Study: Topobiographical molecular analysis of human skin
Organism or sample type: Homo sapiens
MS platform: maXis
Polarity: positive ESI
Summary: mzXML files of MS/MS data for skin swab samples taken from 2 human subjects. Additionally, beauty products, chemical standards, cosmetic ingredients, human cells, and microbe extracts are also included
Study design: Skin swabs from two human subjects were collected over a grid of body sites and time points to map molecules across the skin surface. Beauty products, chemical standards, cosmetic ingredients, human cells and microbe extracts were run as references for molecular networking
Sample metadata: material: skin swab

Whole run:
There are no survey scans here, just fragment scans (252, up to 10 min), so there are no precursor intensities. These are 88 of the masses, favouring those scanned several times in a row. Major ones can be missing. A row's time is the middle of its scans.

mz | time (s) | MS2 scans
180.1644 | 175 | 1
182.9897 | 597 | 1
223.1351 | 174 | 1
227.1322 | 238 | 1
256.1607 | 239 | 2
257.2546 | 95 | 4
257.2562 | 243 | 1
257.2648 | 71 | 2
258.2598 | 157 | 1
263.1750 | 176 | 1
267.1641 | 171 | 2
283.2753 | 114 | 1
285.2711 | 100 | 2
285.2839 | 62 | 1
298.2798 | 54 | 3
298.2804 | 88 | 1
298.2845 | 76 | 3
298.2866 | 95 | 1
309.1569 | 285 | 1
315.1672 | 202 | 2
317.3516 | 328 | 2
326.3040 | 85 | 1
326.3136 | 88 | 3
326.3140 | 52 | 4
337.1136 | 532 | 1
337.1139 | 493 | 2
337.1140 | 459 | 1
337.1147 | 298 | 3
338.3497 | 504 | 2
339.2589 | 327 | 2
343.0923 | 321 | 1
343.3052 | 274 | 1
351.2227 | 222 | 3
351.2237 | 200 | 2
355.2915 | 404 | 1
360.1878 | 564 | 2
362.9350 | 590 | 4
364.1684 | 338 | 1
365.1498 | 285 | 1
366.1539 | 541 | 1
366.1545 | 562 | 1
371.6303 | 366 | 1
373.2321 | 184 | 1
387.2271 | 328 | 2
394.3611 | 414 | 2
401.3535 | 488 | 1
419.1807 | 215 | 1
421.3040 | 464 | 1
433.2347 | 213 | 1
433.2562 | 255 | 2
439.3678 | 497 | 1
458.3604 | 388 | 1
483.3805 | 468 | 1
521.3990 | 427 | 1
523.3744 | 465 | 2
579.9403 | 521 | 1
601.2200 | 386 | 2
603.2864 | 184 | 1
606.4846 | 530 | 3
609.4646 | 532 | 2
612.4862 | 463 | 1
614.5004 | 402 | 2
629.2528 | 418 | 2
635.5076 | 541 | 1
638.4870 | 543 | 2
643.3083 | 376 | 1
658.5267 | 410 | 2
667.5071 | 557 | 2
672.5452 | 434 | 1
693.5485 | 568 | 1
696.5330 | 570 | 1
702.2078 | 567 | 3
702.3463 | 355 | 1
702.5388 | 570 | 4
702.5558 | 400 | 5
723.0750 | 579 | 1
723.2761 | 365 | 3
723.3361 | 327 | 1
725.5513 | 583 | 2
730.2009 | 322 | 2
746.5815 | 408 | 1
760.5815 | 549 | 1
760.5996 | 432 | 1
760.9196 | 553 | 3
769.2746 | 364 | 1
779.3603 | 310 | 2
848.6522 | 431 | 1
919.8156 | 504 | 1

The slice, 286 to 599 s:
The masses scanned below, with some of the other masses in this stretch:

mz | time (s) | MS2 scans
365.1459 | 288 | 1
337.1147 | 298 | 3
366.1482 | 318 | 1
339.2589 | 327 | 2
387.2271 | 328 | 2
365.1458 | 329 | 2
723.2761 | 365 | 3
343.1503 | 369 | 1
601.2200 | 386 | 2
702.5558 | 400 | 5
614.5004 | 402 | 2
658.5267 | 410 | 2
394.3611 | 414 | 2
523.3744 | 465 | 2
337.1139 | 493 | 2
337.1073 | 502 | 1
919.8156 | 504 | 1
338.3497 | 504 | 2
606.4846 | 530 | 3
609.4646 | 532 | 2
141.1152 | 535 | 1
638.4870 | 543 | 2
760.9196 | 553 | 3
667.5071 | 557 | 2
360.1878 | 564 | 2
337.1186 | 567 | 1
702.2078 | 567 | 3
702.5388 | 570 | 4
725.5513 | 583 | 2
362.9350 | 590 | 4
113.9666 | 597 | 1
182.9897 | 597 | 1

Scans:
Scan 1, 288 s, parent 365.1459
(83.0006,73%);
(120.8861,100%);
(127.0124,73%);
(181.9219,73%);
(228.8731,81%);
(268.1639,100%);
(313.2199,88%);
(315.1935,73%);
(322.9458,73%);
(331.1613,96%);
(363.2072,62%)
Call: Best ion formula, uncertain: C19H22N2NaO4+. Another ion of the same compound would help confirm this.

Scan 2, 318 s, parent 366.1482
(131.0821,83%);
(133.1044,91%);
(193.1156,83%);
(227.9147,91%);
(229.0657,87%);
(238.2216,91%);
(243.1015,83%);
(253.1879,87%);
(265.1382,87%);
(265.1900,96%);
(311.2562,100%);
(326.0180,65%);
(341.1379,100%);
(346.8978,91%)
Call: Best ion formula, uncertain: C16H25NNaO7+. Another ion of the same compound would help confirm this.

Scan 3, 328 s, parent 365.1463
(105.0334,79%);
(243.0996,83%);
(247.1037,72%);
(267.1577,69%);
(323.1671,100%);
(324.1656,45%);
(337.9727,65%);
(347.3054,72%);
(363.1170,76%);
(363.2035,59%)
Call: Best ion formula, uncertain: C19H22N2NaO4+. Another ion of the same compound would help confirm this.

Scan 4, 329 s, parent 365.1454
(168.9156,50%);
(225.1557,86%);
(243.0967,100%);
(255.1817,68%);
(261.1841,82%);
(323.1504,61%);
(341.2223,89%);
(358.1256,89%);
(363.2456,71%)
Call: Best ion formula, uncertain: C19H22N2NaO4+. Another ion of the same compound would help confirm this.

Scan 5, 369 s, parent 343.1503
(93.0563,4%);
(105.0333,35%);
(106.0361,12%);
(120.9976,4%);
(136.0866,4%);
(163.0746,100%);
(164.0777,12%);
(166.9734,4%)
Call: [M+H]+ of C20H22O5; probably Di(propylene glycol) dibenzoate, CC(COCC(C)OC(=O)c1ccccc1)OC(=O)c1ccccc1 or a near isomer. Likely class: Benzene and substituted derivatives.
Assigned peaks: 105.0333 = C7H5O+; 163.0746 = C10H11O2+ (C10H12O3 lost)
Chance of each structure for C20H22O5 [M+H]+: Di(propylene glycol) dibenzoate, CC(COCC(C)OC(=O)c1ccccc1)OC(=O)c1ccccc1 (0.30); 2-(2-benzoyloxypropoxy)propyl benzoate, CC(COC(=O)c1ccccc1)OCC(C)OC(=O)c1ccccc1 (0.11); 3-(3-benzoyloxypropoxy)propyl benzoate, O=C(OCCCOCCCOC(=O)c1ccccc1)c1ccccc1 (0.10); 2-(1-benzoyloxypropan-2-yloxy)propyl benzoate, CC(COC(=O)c1ccccc1)OC(C)COC(=O)c1ccccc1 (0.09); not listed (0.40)

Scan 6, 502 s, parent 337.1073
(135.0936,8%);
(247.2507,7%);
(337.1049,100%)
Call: Ion formula C18H18NaO5+; adduct and structure open. Another ion of the same compound would help confirm this.

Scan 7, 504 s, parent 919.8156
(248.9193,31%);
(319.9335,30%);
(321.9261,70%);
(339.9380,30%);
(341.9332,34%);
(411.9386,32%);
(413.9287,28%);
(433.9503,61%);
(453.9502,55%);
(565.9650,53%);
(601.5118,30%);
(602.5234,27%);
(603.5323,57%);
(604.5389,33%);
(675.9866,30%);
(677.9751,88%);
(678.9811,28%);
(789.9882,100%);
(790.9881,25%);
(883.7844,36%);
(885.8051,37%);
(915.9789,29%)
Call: Best ion formula, uncertain: C61H107O5+. Much of the strong signal is not assigned to this ion.

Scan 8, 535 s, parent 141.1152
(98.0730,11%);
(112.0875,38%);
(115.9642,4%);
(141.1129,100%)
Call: Tentatively Methenamine, C1N2CN3CN1CN(C2)C3 (C6H12N4, [M+H]+).
Assigned peaks: 112.0875 = C5H10N3+ (CH3N lost); 141.1129 = precursor
Chance of each structure for C6H12N4 [M+H]+: Methenamine, C1N2CN3CN1CN(C2)C3 (0.60); 1,3,5-triazatricyclo[3.3.1.03,7]nonan-7-amine, NC12CN3CN(CN1C3)C2 (0.07); 1,3,5,7-tetrazatricyclo[5.1.1.13,5]decane, C1N2CN1CN1CN(C1)C2 (0.04); not listed (0.29)

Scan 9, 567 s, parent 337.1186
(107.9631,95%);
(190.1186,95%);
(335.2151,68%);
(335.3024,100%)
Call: Best ion formula, uncertain: C16H23ClNaO4+. Another ion of the same compound would help confirm this.

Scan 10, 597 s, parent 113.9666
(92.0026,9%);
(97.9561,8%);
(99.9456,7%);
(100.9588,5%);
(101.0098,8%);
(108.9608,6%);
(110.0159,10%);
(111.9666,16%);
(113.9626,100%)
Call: Likely inorganic or metal-containing ion. This scan alone may not settle the call.

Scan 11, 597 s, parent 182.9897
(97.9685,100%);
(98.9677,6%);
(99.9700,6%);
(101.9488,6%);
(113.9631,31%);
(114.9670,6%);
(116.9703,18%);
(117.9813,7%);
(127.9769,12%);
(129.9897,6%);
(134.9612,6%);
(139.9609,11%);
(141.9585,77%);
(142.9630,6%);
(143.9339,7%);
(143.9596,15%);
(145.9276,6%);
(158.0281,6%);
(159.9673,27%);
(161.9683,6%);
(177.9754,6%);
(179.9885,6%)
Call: Likely inorganic or metal-containing ion.

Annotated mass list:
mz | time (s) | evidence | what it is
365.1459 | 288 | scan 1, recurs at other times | tentatively C19H22N2NaO4+ (perhaps background, or a peak's tail)
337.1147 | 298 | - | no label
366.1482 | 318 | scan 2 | tentatively C16H25NNaO7+
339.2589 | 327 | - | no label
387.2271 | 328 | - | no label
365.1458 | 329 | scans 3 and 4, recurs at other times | tentatively C19H22N2NaO4+ (perhaps background, or a peak's tail)
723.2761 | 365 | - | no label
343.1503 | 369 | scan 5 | likely Di(propylene glycol) dibenzoate or an isomer, C20H22O5 [M+H]+, usually a lab contaminant
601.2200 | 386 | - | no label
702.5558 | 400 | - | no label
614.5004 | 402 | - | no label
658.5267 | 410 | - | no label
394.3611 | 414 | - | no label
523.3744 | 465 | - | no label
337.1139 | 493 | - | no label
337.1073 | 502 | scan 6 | probably C18H18NaO5+
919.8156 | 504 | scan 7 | tentatively C61H107O5+ (the spectrum may be mixed)
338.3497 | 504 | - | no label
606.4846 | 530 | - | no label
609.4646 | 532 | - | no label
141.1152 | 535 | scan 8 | tentatively Methenamine, C6H12N4 [M+H]+, usually a lab contaminant
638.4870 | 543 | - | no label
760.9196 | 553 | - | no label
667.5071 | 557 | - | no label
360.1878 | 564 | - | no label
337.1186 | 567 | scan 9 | tentatively C16H23ClNaO4+
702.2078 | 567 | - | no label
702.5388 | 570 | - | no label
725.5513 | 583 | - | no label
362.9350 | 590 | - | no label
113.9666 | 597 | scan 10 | probably an inorganic or metal-containing ion
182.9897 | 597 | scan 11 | probably an inorganic or metal-containing ion